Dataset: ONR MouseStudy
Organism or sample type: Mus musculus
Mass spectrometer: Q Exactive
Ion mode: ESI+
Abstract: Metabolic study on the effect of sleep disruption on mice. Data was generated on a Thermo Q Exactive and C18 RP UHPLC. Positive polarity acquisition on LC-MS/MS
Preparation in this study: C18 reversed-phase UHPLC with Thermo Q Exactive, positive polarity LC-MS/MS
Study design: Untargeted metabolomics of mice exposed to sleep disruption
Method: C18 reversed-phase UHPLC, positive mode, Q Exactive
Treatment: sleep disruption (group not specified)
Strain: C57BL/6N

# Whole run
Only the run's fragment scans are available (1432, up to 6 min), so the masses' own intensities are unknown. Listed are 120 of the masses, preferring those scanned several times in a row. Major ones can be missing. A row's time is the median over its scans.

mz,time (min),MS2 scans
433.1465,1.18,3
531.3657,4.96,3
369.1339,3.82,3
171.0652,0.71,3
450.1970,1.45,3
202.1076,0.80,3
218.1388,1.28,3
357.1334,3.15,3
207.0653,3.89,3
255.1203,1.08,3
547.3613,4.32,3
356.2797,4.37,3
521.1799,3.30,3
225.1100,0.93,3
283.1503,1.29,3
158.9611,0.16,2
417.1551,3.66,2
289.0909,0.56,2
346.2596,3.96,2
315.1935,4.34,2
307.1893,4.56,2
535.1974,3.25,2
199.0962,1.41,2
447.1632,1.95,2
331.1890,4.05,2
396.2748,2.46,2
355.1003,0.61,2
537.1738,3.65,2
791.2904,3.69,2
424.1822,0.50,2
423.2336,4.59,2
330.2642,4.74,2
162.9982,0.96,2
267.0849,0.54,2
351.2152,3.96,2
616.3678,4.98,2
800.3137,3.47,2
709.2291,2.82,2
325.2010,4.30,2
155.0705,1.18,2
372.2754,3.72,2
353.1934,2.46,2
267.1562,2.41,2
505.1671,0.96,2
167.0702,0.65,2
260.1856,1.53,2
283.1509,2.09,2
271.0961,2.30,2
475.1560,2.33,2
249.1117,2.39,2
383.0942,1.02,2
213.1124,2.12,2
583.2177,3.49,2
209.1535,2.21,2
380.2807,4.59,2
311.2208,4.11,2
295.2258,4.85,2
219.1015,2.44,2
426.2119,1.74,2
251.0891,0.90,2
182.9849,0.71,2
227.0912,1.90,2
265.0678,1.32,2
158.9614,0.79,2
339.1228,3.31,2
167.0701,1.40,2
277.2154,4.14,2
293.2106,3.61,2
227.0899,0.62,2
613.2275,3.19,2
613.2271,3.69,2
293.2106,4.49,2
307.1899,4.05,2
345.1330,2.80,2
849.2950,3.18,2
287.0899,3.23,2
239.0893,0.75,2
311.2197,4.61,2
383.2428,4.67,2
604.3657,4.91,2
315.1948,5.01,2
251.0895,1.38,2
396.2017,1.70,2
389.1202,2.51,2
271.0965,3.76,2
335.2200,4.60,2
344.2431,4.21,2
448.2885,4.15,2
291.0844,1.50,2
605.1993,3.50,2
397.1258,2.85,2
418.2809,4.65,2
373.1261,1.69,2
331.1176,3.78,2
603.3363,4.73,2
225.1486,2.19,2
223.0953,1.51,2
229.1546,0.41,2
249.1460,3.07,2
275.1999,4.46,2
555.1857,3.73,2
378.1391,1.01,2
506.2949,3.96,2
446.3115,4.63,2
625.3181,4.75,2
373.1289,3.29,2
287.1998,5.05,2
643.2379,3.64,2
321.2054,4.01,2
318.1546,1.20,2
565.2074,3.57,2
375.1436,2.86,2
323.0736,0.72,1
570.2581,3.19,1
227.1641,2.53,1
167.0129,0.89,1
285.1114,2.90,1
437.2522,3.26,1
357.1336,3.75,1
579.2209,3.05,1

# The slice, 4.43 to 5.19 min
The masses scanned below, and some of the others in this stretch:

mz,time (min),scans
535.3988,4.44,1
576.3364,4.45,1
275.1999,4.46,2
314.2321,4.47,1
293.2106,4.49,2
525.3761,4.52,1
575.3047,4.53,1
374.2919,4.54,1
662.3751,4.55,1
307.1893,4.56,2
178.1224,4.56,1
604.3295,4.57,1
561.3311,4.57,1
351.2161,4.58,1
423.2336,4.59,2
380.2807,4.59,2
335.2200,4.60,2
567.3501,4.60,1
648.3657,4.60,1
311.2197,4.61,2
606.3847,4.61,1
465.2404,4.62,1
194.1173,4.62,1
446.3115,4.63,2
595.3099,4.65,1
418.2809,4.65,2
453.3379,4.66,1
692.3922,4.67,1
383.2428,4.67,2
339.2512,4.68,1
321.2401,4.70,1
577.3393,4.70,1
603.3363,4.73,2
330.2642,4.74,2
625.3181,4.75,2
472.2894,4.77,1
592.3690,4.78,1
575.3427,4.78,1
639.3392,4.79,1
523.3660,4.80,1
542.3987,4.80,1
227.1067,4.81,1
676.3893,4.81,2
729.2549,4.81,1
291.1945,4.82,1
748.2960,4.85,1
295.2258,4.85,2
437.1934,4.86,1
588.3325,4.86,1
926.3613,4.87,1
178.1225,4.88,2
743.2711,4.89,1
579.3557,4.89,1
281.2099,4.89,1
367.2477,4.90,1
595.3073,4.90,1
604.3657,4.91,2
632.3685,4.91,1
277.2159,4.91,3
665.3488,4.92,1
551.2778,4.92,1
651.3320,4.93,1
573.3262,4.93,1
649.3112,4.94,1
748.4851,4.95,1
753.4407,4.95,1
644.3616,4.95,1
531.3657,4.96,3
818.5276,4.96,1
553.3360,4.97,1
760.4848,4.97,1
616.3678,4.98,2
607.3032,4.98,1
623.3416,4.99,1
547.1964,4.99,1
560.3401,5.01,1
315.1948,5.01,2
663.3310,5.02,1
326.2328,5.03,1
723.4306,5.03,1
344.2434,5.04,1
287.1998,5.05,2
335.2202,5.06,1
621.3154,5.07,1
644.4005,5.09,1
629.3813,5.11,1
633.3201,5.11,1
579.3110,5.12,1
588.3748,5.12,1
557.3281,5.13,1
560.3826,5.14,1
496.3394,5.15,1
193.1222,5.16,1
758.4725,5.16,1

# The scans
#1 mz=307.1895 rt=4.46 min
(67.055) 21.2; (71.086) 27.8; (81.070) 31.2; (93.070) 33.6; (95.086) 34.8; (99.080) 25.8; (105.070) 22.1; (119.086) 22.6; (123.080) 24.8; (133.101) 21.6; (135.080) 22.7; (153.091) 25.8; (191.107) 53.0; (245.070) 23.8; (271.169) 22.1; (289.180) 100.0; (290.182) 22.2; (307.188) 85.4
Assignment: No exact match. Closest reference: FA 18:2;O3 ([M+H-2H2O]+ 293.2111), shifted by +13.9793 (+O -H2). That gives C18H27O4+. The formula is firmer than the structure.
Peaks:
- 67.055 C5H7+
- 81.070 C6H9+
- 93.070 C7H9+
- 95.086 C7H11+
- 105.070 C8H9+
- 119.086 C9H11+
- 123.080 C8H11O+
- 133.101 C10H13+
- 135.080 C9H11O+
- 271.169 C18H23O2+ loss of 2 H2O
- 289.180 C18H25O3+ loss of H2O
- 307.188 C18H27O4+ precursor

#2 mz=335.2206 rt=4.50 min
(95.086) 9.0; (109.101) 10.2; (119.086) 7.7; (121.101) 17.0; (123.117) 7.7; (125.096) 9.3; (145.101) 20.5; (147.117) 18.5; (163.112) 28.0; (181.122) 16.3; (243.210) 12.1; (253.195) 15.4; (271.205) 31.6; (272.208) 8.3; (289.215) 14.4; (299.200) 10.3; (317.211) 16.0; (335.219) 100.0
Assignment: [M+H]+ of C20H30O4; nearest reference C=CC1(C)CC(O)C2(CCC3C(C)(C(=O)O)CCCC3(C)C2=O)C1, or a close isomer.
Peaks:
- 109.101 C8H13+
- 119.086 C9H11+
- 121.101 C9H13+
- 123.117 C9H15+
- 125.096 C8H13O+
- 145.101 C11H13+
- 147.117 C11H15+
- 163.112 C11H15O+
- 243.210 C18H27+ loss of C2H4O4
- 253.195 C19H25+
- 271.205 C19H27O+ loss of CH2O2 + H2O
- 289.215 C19H29O2+ loss of CH2O2
- 299.200 C20H27O2+ loss of 2 H2O
- 317.211 C20H29O3+ loss of H2O
- 335.219 C20H31O4+ precursor

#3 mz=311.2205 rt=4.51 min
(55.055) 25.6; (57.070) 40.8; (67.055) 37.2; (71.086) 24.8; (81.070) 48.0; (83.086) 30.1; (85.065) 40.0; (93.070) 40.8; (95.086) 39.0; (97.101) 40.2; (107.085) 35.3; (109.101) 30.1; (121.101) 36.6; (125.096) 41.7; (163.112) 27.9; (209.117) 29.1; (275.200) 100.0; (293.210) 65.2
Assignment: Composition C18H31O4+; not identified further. Estimated probability 1.00. Class: Fatty Acyls.
Peaks:
- 55.055 C4H7+
- 57.070 C4H9+
- 67.055 C5H7+
- 71.086 C5H11+
- 81.070 C6H9+
- 83.086 C6H11+
- 85.065 C5H9O+
- 93.070 C7H9+
- 95.086 C7H11+
- 97.101 C7H13+
- 107.085 C8H11+
- 109.101 C8H13+
- 121.101 C9H13+
- 125.096 C8H13O+
- 163.112 C11H15O+
- 209.117 C12H17O3+
- 275.200 C18H27O2+ loss of 2 H2O
- 293.210 C18H29O3+ loss of H2O

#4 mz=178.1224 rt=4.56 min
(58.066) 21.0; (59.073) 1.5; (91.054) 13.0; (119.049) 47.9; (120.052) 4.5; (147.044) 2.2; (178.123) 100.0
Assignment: Composition C11H16NO+; not identified further. Estimated probability 1.00. Class: Benzene and substituted derivatives.
Ranked candidates for C11H16NO [M]+:
- (3-formylphenyl)methyl-trimethylazanium, C[N+](C)(C)Cc1cccc(C=O)c1 (0.34)
- (2-formylphenyl)methyl-trimethylazanium, C[N+](C)(C)Cc1ccccc1C=O (0.27)
- trimethyl(phenacyl)azanium, C[N+](C)(C)CC(=O)c1ccccc1 (0.16)
- (4-formylphenyl)methyl-trimethylazanium, C[N+](C)(C)Cc1ccc(C=O)cc1 (0.04)
- other (0.19)
Peaks:
- 58.066 C3H8N+
- 91.054 C7H7+ loss of C4H9NO
- 119.049 C8H7O+ loss of C3H9N
- 178.123 C11H16NO+ precursor

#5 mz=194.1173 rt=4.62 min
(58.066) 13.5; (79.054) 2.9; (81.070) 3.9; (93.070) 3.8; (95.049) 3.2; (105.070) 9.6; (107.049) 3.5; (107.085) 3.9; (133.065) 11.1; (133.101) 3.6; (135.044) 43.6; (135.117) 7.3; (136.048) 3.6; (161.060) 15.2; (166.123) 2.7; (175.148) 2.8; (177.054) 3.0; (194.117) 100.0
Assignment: Composition C11H16NO2+; not identified further. Estimated probability 0.98.
Peaks:
- 58.066 C3H8N+
- 79.054 C6H7+
- 81.070 C6H9+
- 93.070 C7H9+
- 95.049 C6H7O+ loss of C5H9NO
- 105.070 C8H9+ loss of C3H7NO2
- 107.049 C7H7O+ loss of C4H9NO
- 107.085 C8H11+ loss of C3H5NO2
- 133.065 C9H9O+ loss of C2H7NO
- 133.101 C10H13+ loss of CH3NO2
- 135.044 C8H7O2+ loss of C3H9N
- 135.117 C10H15+ loss of CHNO2
- 166.123 C10H16NO+ loss of CO
- 194.117 C11H16NO2+ precursor

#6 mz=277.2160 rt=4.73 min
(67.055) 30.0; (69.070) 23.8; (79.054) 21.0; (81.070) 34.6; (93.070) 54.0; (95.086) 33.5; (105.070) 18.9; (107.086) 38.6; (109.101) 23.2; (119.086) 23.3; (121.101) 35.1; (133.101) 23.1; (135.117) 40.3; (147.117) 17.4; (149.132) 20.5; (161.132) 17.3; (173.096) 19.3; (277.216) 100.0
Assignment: Composition C18H29O2+; not identified further. Estimated probability 1.00.
Peaks:
- 67.055 C5H7+
- 69.070 C5H9+
- 79.054 C6H7+
- 81.070 C6H9+
- 93.070 C7H9+
- 95.086 C7H11+
- 105.070 C8H9+
- 107.086 C8H11+
- 109.101 C8H13+
- 119.086 C9H11+
- 121.101 C9H13+
- 133.101 C10H13+
- 135.117 C10H15+
- 147.117 C11H15+
- 149.132 C11H17+
- 161.132 C12H17+
- 277.216 C18H29O2+ precursor

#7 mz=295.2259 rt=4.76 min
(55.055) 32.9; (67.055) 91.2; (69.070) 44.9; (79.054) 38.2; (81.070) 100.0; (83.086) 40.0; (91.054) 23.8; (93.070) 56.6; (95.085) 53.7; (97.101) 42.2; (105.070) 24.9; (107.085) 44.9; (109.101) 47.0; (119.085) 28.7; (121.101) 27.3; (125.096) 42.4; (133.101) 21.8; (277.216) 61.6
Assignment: Composition C18H31O3+; not identified further. Estimated probability 1.00.
Peaks:
- 55.055 C4H7+
- 67.055 C5H7+
- 69.070 C5H9+
- 79.054 C6H7+
- 81.070 C6H9+
- 83.086 C6H11+
- 91.054 C7H7+
- 93.070 C7H9+
- 95.085 C7H11+
- 97.101 C7H13+
- 105.070 C8H9+
- 107.085 C8H11+
- 109.101 C8H13+
- 119.085 C9H11+
- 121.101 C9H13+
- 125.096 C8H13O+
- 133.101 C10H13+
- 277.216 C18H29O2+ loss of H2O

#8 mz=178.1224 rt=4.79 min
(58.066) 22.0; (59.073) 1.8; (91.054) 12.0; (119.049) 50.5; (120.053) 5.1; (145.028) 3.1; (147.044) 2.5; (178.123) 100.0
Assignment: Composition C11H16NO+; not identified further. Estimated probability 1.00. Class: Benzene and substituted derivatives.
Ranked candidates for C11H16NO [M]+:
- (3-formylphenyl)methyl-trimethylazanium, C[N+](C)(C)Cc1cccc(C=O)c1 (0.34)
- (2-formylphenyl)methyl-trimethylazanium, C[N+](C)(C)Cc1ccccc1C=O (0.27)
- trimethyl(phenacyl)azanium, C[N+](C)(C)CC(=O)c1ccccc1 (0.16)
- (4-formylphenyl)methyl-trimethylazanium, C[N+](C)(C)Cc1ccc(C=O)cc1 (0.04)
- other (0.19)
Peaks:
- 58.066 C3H8N+
- 91.054 C7H7+ loss of C4H9NO
- 119.049 C8H7O+ loss of C3H9N
- 178.123 C11H16NO+ precursor

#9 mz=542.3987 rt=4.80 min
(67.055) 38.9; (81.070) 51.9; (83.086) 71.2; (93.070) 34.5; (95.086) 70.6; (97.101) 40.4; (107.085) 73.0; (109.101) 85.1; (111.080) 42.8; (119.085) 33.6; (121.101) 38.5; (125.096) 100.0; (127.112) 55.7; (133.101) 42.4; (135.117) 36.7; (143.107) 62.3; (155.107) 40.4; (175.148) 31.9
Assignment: Tentative formulas, best first: C37H52NO2+ 0.77. If C37H52NO2+: fragment formulas: 175.148 C13H19+, 155.107 C9H15O2+, 143.107 C8H15O2+, 135.117 C10H15+, 133.101 C10H13+, 127.112 C8H15O+, 125.096 C8H13O+, 121.101 C9H13+, 119.085 C9H11+, 111.080 C7H11O+, 109.101 C8H13+, 107.085 C8H11+, 97.101 C7H13+, 95.086 C7H11+, 93.070 C7H9+, 83.086 C6H11+, 81.070 C6H9+, 67.055 C5H7+. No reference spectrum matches.

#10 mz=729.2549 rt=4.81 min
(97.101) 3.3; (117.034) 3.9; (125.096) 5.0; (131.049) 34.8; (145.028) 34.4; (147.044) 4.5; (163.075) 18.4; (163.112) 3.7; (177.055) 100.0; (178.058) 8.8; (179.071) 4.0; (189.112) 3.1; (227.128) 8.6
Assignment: Fragments with one fitting formula: 125.096 C8H13O+. Tentative formulas, best first: C28H45N2O20+ 0.40. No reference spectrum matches.

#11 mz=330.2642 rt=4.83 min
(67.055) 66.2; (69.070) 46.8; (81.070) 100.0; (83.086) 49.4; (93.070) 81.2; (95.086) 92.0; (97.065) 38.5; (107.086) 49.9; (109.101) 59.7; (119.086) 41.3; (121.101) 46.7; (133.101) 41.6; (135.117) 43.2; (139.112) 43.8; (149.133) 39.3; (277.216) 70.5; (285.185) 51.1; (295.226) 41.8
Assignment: Ion C18H36NO4+, likely [M+NH4]+ of C18H32O4; structure open. Estimated probability 0.96.
Peaks:
- 67.055 C5H7+
- 69.070 C5H9+
- 81.070 C6H9+
- 83.086 C6H11+
- 93.070 C7H9+
- 95.086 C7H11+
- 97.065 C6H9O+
- 107.086 C8H11+
- 109.101 C8H13+
- 119.086 C9H11+
- 121.101 C9H13+
- 133.101 C10H13+
- 135.117 C10H15+
- 139.112 C9H15O+
- 149.133 C11H17+
- 277.216 C18H29O2+ loss of 2 H2O + NH3
- 295.226 C18H31O3+ loss of H2O + NH3

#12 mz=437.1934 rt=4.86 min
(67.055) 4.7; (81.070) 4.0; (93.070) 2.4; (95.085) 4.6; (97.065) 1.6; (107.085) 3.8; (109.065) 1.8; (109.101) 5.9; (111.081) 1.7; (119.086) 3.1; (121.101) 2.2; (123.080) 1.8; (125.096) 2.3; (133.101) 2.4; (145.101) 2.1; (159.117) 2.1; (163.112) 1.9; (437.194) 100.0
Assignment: Best ion formula, uncertain: C24H30NaO6+. Estimated probability 0.59.
Peaks:
- 67.055 C5H7+
- 81.070 C6H9+
- 93.070 C7H9+
- 95.085 C7H11+
- 97.065 C6H9O+
- 107.085 C8H11+
- 109.065 C7H9O+
- 109.101 C8H13+
- 111.081 C7H11O+
- 119.086 C9H11+
- 121.101 C9H13+
- 123.080 C8H11O+
- 125.096 C8H13O+
- 133.101 C10H13+
- 145.101 C11H13+
- 159.117 C12H15+
- 163.112 C11H15O+
- 437.194 C24H30NaO6+ precursor

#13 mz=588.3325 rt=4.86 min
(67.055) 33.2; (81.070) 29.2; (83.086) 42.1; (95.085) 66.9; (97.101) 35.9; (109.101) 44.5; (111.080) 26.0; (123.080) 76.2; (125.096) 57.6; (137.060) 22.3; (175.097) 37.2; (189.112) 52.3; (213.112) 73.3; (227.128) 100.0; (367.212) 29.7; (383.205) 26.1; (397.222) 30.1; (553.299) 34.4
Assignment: Fragments with one fitting formula: 125.096 C8H13O+, 111.080 C7H11O+, 109.101 C8H13+, 97.101 C7H13+, 95.085 C7H11+, 83.086 C6H11+, 81.070 C6H9+, 67.055 C5H7+. Formula: undetermined. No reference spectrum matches.

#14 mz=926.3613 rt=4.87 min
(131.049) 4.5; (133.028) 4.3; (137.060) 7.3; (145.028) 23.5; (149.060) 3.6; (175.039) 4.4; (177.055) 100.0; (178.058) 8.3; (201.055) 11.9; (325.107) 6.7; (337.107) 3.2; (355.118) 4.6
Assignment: Best ion formula, uncertain: C50H56NO16+. Estimated probability 0.51.
Peaks:
- 131.049 C9H7O+
- 133.028 C8H5O2+
- 137.060 C8H9O2+
- 145.028 C9H5O2+
- 175.039 C10H7O3+
- 177.055 C10H9O3+
- 201.055 C12H9O3+
- 325.107 C19H17O5+
- 355.118 C20H19O6+

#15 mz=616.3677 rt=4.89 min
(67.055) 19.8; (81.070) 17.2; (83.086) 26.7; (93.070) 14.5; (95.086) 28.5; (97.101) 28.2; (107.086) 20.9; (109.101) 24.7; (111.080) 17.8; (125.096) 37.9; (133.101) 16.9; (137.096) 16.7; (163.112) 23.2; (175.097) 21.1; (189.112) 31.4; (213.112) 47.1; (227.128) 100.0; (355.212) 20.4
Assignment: Best ion formula, uncertain: C31H54NO11+. Another ion of the same compound would help confirm this. Estimated probability 0.51.
Peaks:
- 67.055 C5H7+
- 81.070 C6H9+
- 83.086 C6H11+
- 93.070 C7H9+
- 95.086 C7H11+
- 97.101 C7H13+
- 107.086 C8H11+
- 109.101 C8H13+
- 111.080 C7H11O+
- 125.096 C8H13O+
- 133.101 C10H13+
- 137.096 C9H13O+
- 163.112 C11H15O+
- 175.097 C8H15O4+
- 189.112 C9H17O4+
- 213.112 C11H17O4+
- 227.128 C12H19O4+
- 355.212 C19H31O6+

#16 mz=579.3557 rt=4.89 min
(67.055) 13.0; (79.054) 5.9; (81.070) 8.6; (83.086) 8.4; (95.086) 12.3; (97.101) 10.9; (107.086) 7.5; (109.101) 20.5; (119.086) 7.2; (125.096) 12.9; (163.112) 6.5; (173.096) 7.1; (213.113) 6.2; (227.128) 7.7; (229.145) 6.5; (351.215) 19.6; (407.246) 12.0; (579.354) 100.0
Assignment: Fragments with one fitting formula: 163.112 C11H15O+, 125.096 C8H13O+, 119.086 C9H11+, 109.101 C8H13+, 107.086 C8H11+, 97.101 C7H13+, 95.086 C7H11+, 83.086 C6H11+, 81.070 C6H9+, 79.054 C6H7+, 67.055 C5H7+. Formula: undetermined. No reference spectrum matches.

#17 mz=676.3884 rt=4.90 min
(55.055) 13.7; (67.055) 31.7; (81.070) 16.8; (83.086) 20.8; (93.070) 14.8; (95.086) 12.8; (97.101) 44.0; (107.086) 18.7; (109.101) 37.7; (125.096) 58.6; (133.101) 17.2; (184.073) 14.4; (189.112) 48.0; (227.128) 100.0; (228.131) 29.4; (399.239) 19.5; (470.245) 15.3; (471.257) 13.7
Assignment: Fragments with one fitting formula: 133.101 C10H13+, 125.096 C8H13O+, 109.101 C8H13+, 107.086 C8H11+, 97.101 C7H13+, 95.086 C7H11+, 93.070 C7H9+, 83.086 C6H11+, 81.070 C6H9+, 67.055 C5H7+, 55.055 C4H7+. Formula: undetermined. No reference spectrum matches.

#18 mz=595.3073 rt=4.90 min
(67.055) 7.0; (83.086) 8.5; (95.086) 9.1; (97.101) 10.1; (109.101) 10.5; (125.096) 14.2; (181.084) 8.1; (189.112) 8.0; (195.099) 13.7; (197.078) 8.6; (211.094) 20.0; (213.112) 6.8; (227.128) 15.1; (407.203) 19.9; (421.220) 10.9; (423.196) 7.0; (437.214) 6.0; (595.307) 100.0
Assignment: Fragments with one fitting formula: 109.101 C8H13+, 97.101 C7H13+, 95.086 C7H11+, 83.086 C6H11+, 67.055 C5H7+. Formula: undetermined. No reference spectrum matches.

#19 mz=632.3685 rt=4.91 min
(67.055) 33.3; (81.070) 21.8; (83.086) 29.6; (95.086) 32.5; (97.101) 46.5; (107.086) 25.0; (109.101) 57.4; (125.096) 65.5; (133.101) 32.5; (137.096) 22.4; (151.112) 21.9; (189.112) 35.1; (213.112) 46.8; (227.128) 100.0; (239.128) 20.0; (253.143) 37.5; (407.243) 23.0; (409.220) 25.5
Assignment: Fragments with one fitting formula: 151.112 C10H15O+, 137.096 C9H13O+, 133.101 C10H13+, 125.096 C8H13O+, 109.101 C8H13+, 107.086 C8H11+, 97.101 C7H13+, 95.086 C7H11+, 83.086 C6H11+, 81.070 C6H9+, 67.055 C5H7+. Tentative formulas, best first: C35H55NO7P+ 0.13. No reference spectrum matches.

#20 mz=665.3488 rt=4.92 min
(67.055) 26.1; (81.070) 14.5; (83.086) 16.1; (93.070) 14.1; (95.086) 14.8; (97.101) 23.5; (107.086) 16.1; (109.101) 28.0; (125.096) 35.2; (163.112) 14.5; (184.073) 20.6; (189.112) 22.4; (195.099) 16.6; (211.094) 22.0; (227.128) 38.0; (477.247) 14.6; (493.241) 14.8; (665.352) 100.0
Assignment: Fragments with one fitting formula: 125.096 C8H13O+, 109.101 C8H13+, 107.086 C8H11+, 97.101 C7H13+, 95.086 C7H11+, 93.070 C7H9+, 83.086 C6H11+, 81.070 C6H9+, 67.055 C5H7+. Tentative formulas, best first: C33H54NaO12+ 0.15. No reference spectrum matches.

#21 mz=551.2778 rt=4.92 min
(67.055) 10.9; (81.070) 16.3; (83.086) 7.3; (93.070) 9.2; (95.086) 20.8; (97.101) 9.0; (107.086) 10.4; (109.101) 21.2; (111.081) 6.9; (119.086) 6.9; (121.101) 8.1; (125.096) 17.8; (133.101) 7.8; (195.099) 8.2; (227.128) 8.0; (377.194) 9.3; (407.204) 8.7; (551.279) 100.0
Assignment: Fragments with one fitting formula: 133.101 C10H13+, 121.101 C9H13+, 119.086 C9H11+, 111.081 C7H11O+, 109.101 C8H13+, 107.086 C8H11+, 97.101 C7H13+, 95.086 C7H11+, 93.070 C7H9+, 83.086 C6H11+, 81.070 C6H9+, 67.055 C5H7+. Tentative formulas, best first: C28H43N2O7S+ 0.12. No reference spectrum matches.

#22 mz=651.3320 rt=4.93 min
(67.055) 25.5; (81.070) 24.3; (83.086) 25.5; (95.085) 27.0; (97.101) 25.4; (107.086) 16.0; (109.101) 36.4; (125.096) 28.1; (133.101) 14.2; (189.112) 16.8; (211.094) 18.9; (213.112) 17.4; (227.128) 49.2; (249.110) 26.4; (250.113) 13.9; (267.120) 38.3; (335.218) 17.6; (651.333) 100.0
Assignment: Fragments with one fitting formula: 133.101 C10H13+, 109.101 C8H13+, 107.086 C8H11+, 97.101 C7H13+, 95.085 C7H11+, 83.086 C6H11+, 81.070 C6H9+, 67.055 C5H7+. Formula: undetermined. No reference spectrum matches.

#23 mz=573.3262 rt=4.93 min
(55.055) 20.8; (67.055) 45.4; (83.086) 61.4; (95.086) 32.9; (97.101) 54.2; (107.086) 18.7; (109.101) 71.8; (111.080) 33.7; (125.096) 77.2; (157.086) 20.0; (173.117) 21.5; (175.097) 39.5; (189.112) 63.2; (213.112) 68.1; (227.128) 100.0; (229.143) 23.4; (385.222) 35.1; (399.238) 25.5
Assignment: Tentative formulas, best first: C29H49O11+ 0.84. If C29H49O11+: peaks explained: 399.238 C21H35O7+, 385.222 C20H33O7+, 229.143 C12H21O4+, 227.128 C12H19O4+, 213.112 C11H17O4+, 189.112 C9H17O4+, 175.097 C8H15O4+, 173.117 C9H17O3+, 157.086 C8H13O3+, 125.096 C8H13O+, 111.080 C7H11O+, 109.101 C8H13+, 107.086 C8H11+, 97.101 C7H13+, 95.086 C7H11+, 83.086 C6H11+, 67.055 C5H7+, 55.055 C4H7+. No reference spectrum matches.

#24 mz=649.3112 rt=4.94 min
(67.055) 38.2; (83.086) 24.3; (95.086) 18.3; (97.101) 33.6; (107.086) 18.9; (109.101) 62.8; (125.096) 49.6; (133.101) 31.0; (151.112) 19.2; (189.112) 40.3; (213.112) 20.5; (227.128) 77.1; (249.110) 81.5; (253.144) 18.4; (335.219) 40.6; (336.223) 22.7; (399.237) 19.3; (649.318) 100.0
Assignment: Fragments with one fitting formula: 151.112 C10H15O+, 133.101 C10H13+, 125.096 C8H13O+, 109.101 C8H13+, 107.086 C8H11+, 97.101 C7H13+, 95.086 C7H11+, 83.086 C6H11+, 67.055 C5H7+. Formula: undetermined. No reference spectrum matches.

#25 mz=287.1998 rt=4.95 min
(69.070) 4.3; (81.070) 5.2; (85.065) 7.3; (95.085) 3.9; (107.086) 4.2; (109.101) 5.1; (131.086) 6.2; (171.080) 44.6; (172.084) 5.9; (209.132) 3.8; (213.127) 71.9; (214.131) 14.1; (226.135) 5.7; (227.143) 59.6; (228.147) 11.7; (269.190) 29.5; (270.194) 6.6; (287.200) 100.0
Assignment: Composition C19H27O2+; not identified further. Estimated probability 1.00.
Peaks:
- 69.070 C5H9+
- 81.070 C6H9+
- 85.065 C5H9O+
- 95.085 C7H11+
- 107.086 C8H11+
- 109.101 C8H13+
- 131.086 C10H11+
- 171.080 C12H11O+
- 209.132 C16H17+
- 213.127 C15H17O+ loss of C4H10O
- 227.143 C16H19O+ loss of C3H8O
- 269.190 C19H25O+ loss of H2O
- 287.200 C19H27O2+ precursor

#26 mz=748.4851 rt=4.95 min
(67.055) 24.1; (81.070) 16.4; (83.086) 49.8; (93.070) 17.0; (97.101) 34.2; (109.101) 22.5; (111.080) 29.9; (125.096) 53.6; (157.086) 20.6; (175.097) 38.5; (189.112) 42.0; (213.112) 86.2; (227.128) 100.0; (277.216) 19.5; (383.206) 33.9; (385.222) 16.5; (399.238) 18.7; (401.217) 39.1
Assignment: Ion C38H70NO13+, likely [M+NH4]+ of C38H66O13; structure open. Estimated probability 0.77.
Peaks:
- 67.055 C5H7+
- 81.070 C6H9+
- 83.086 C6H11+
- 93.070 C7H9+
- 97.101 C7H13+
- 109.101 C8H13+
- 111.080 C7H11O+
- 125.096 C8H13O+
- 157.086 C8H13O3+
- 175.097 C8H15O4+
- 189.112 C9H17O4+
- 213.112 C11H17O4+
- 227.128 C12H19O4+
- 277.216 C18H29O2+
- 383.206 C20H31O7+
- 385.222 C20H33O7+
- 399.238 C21H35O7+
- 401.217 C20H33O8+

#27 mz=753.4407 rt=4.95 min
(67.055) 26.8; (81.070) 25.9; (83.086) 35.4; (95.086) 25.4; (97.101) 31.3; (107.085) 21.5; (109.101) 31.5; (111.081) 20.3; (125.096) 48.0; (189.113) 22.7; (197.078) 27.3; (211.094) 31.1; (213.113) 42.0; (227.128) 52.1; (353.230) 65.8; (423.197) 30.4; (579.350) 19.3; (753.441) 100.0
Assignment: Elutes with scan 26, and together they fit one molecule, C38H66O13, as [M+NH4]+ there and [M+Na]+ here. So this ion is probably C38H66NaO13+.
Peaks:
- 67.055 C5H7+
- 81.070 C6H9+
- 83.086 C6H11+
- 95.086 C7H11+
- 97.101 C7H13+
- 107.085 C8H11+
- 109.101 C8H13+
- 111.081 C7H11O+
- 125.096 C8H13O+
- 189.113 C9H17O4+
- 197.078 C8H14NaO4+
- 211.094 C9H16NaO4+
- 213.113 C11H17O4+
- 227.128 C12H19O4+
- 353.230 C18H34NaO5+
- 423.197 C20H32NaO8+
- 753.441 C38H66NaO13+ precursor

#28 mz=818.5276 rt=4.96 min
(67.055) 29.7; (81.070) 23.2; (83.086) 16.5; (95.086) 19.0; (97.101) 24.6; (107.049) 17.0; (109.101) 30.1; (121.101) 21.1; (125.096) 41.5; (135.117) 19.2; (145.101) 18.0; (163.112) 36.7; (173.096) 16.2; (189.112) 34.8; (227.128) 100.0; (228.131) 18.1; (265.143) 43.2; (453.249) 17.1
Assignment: Fragments with one fitting formula: 163.112 C11H15O+, 145.101 C11H13+, 135.117 C10H15+, 125.096 C8H13O+, 121.101 C9H13+, 109.101 C8H13+, 107.049 C7H7O+, 97.101 C7H13+, 95.086 C7H11+, 83.086 C6H11+, 81.070 C6H9+, 67.055 C5H7+. Formula: undetermined. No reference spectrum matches.

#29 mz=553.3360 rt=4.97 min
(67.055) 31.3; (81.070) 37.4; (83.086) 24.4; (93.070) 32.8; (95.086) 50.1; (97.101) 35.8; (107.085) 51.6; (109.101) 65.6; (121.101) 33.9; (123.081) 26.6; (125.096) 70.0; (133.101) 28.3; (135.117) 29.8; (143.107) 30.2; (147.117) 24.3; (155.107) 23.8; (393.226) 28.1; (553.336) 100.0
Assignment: Tentative formulas, best first: C30H49O9+ 0.78. If C30H49O9+: fragment formulas: 393.226 C22H33O6+, 155.107 C9H15O2+, 147.117 C11H15+, 143.107 C8H15O2+, 135.117 C10H15+, 133.101 C10H13+, 125.096 C8H13O+, 123.081 C8H11O+, 121.101 C9H13+, 109.101 C8H13+, 107.085 C8H11+, 97.101 C7H13+, 95.086 C7H11+, 93.070 C7H9+, 83.086 C6H11+, 81.070 C6H9+, 67.055 C5H7+. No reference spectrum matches.

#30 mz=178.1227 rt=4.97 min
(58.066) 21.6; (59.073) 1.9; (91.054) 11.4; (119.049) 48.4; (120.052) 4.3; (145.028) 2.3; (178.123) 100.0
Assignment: Composition C11H16NO+; not identified further. Estimated probability 1.00. Class: Benzene and substituted derivatives.
Ranked candidates for C11H16NO [M]+:
- (3-formylphenyl)methyl-trimethylazanium, C[N+](C)(C)Cc1cccc(C=O)c1 (0.34)
- (2-formylphenyl)methyl-trimethylazanium, C[N+](C)(C)Cc1ccccc1C=O (0.27)
- trimethyl(phenacyl)azanium, C[N+](C)(C)CC(=O)c1ccccc1 (0.16)
- (4-formylphenyl)methyl-trimethylazanium, C[N+](C)(C)Cc1ccc(C=O)cc1 (0.04)
- other (0.19)
Peaks:
- 58.066 C3H8N+
- 91.054 C7H7+ loss of C4H9NO
- 119.049 C8H7O+ loss of C3H9N
- 178.123 C11H16NO+ precursor

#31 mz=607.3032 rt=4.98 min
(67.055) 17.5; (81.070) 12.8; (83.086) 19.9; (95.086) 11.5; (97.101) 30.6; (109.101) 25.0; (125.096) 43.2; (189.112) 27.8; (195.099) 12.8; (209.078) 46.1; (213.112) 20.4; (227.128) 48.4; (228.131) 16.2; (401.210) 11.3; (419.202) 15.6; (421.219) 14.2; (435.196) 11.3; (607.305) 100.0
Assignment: Fragments with one fitting formula: 125.096 C8H13O+, 109.101 C8H13+, 97.101 C7H13+, 95.086 C7H11+, 83.086 C6H11+, 81.070 C6H9+, 67.055 C5H7+. Formula: undetermined. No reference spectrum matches.

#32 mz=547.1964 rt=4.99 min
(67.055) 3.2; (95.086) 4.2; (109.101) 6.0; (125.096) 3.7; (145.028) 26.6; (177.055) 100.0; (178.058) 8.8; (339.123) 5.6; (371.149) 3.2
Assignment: Best ion formula, uncertain: C31H31O9+. Estimated probability 0.76.
Peaks:
- 95.086 C7H11+
- 109.101 C8H13+
- 145.028 C9H5O2+
- 177.055 C10H9O3+
- 339.123 C20H19O5+

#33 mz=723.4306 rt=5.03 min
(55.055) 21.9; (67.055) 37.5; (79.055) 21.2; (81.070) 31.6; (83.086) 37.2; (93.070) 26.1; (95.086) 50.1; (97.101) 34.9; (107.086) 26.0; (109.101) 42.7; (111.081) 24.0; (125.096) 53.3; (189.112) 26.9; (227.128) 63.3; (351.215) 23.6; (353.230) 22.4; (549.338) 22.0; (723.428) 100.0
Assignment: Fragments with one fitting formula: 125.096 C8H13O+, 111.081 C7H11O+, 109.101 C8H13+, 107.086 C8H11+, 97.101 C7H13+, 95.086 C7H11+, 93.070 C7H9+, 83.086 C6H11+, 81.070 C6H9+, 79.055 C6H7+, 67.055 C5H7+, 55.055 C4H7+. Formula: undetermined. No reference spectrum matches.

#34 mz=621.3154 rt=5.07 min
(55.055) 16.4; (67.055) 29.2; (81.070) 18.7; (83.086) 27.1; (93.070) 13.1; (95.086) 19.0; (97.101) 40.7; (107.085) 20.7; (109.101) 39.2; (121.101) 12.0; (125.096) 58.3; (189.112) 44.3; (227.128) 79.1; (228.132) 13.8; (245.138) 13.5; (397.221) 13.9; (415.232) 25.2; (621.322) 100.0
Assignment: Fragments with one fitting formula: 125.096 C8H13O+, 121.101 C9H13+, 109.101 C8H13+, 107.085 C8H11+, 97.101 C7H13+, 95.086 C7H11+, 93.070 C7H9+, 83.086 C6H11+, 81.070 C6H9+, 67.055 C5H7+, 55.055 C4H7+. Formula: undetermined. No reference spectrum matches.

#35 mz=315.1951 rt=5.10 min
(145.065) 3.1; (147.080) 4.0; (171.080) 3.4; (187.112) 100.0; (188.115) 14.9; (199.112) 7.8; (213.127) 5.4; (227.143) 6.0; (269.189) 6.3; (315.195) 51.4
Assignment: Neutral formula C20H26O3 ([M+H]+); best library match 1,4a-dimethyl-9-oxo-7-propan-2-yl-3,4,10,10a-tetrahydro-2H-phenanthrene-1-carboxylic acid, SMILES CC(C)c1ccc2c(c1)C(=O)CC1C(C)(C(=O)O)CCCC21C. No standard was run, so an isomer is possible. Class: Prenol lipids.
Peaks:
- 145.065 C10H9O+
- 147.080 C10H11O+
- 171.080 C12H11O+
- 187.112 C13H15O+
- 199.112 C14H15O+
- 213.127 C15H17O+
- 227.143 C16H19O+ loss of C4H8O2
- 269.189 C19H25O+ loss of CH2O2
- 315.195 C20H27O3+ precursor

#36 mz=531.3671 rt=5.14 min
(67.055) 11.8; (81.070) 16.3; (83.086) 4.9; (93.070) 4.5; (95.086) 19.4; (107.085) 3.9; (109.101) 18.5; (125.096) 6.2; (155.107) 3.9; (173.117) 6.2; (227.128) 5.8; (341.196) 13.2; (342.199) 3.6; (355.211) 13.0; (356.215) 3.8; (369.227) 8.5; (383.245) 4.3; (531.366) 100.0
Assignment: Best ion formula, uncertain: C32H51O6+. Another ion of the same compound would help confirm this. Estimated probability 0.63.
Peaks:
- 67.055 C5H7+
- 81.070 C6H9+
- 83.086 C6H11+
- 93.070 C7H9+
- 95.086 C7H11+
- 107.085 C8H11+
- 109.101 C8H13+
- 125.096 C8H13O+
- 155.107 C9H15O2+
- 173.117 C9H17O3+
- 227.128 C12H19O4+
- 341.196 C18H29O6+
- 355.211 C19H31O6+
- 369.227 C20H33O6+
- 383.245 C21H35O6+
- 531.366 C32H51O6+ precursor

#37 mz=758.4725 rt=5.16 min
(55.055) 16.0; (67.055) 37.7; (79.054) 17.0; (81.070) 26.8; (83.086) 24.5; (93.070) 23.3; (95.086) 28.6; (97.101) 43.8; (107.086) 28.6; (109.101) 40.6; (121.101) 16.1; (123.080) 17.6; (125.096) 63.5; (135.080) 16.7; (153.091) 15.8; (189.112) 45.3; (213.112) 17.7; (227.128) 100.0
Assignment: Fragments with one fitting formula: 123.080 C8H11O+, 121.101 C9H13+, 109.101 C8H13+, 107.086 C8H11+, 97.101 C7H13+, 95.086 C7H11+, 93.070 C7H9+, 83.086 C6H11+, 81.070 C6H9+, 79.054 C6H7+, 67.055 C5H7+, 55.055 C4H7+. Formula: undetermined. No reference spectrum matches.

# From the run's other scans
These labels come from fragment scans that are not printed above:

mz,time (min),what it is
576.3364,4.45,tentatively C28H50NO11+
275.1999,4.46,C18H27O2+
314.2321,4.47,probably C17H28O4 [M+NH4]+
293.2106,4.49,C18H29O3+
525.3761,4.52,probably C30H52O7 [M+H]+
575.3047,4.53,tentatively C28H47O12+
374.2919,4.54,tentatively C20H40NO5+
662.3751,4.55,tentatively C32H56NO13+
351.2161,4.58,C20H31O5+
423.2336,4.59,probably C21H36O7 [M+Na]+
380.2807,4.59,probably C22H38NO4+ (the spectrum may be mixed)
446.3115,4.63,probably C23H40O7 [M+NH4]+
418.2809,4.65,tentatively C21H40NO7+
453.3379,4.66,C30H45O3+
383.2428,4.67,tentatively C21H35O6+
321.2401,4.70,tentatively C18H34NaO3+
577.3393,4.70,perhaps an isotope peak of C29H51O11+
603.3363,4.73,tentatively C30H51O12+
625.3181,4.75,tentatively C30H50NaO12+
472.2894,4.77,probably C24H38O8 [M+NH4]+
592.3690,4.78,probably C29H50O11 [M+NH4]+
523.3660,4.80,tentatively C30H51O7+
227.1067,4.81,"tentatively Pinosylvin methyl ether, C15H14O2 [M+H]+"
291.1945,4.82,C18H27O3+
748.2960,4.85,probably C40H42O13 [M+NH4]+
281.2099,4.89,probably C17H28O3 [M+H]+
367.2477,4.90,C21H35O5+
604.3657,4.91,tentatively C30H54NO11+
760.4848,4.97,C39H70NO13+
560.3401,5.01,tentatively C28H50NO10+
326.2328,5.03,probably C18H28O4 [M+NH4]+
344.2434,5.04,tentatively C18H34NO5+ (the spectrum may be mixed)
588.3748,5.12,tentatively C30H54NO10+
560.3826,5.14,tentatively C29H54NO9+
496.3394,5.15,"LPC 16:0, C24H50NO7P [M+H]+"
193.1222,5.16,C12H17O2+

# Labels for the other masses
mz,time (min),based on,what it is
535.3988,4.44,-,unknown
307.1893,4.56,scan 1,C18H27O4+
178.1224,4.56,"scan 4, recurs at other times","C11H16NO+ (perhaps background, or a peak's tail)"
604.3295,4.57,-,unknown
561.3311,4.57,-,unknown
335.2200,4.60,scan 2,"tentatively C=CC1(C)CC(O)C2(CCC3C(C)(C(=O)O)CCCC3(C)C2=O)C1 or an isomer, C20H30O4 [M+H]+"
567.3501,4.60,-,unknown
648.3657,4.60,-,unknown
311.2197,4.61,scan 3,C18H31O4+
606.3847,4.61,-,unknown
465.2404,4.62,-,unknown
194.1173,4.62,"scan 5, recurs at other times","C11H16NO2+ (perhaps background, or a peak's tail)"
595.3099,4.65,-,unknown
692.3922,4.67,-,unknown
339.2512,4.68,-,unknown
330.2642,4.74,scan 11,probably C18H32O4 [M+NH4]+
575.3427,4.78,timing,probably [M+H]+ of the molecule that gives 592.3690 (C29H50O11)
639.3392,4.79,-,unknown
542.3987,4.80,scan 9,unknown
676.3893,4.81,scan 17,unknown
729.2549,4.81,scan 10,unknown
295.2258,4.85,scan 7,C18H31O3+
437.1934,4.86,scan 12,tentatively C24H30NaO6+
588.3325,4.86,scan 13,unknown
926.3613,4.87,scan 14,tentatively C50H56NO16+
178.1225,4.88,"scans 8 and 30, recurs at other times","C11H16NO+ (perhaps background, or a peak's tail)"
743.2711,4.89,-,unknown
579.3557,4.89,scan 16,unknown
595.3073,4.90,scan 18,unknown
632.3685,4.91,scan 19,unknown
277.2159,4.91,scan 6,C18H29O2+
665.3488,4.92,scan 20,unknown
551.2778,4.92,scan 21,unknown
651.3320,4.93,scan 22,unknown
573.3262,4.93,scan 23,unknown
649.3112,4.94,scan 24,unknown
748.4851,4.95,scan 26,probably C38H66O13 [M+NH4]+
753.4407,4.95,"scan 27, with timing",probably [M+Na]+ of the molecule that gives 748.4851 (C38H66O13)
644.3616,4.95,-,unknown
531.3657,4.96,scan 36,tentatively C32H51O6+
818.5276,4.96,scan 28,unknown
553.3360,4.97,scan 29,unknown
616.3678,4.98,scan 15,tentatively C31H54NO11+
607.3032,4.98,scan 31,unknown
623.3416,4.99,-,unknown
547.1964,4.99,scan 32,tentatively C31H31O9+
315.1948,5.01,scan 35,"putatively 1,4a-dimethyl-9-oxo-7-propan-2-yl-3,4,10,10a-tetrahydro-2H-phenanthrene-1-carboxylic acid, C20H26O3 [M+H]+"
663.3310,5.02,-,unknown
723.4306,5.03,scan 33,unknown
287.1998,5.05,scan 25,C19H27O2+
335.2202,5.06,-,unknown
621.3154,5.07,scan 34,unknown
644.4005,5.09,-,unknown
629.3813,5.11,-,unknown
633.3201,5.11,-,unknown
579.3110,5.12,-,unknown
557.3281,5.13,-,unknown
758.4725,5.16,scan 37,unknown

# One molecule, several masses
- At 4.78 min, 2 masses probably come from one molecule, C29H50O11: 592.3690 [M+NH4]+ and 575.3427 [M+H]+.
- At 4.95 min, 2 masses probably come from one molecule, C38H66O13: 748.4851 [M+NH4]+ and 753.4407 [M+Na]+.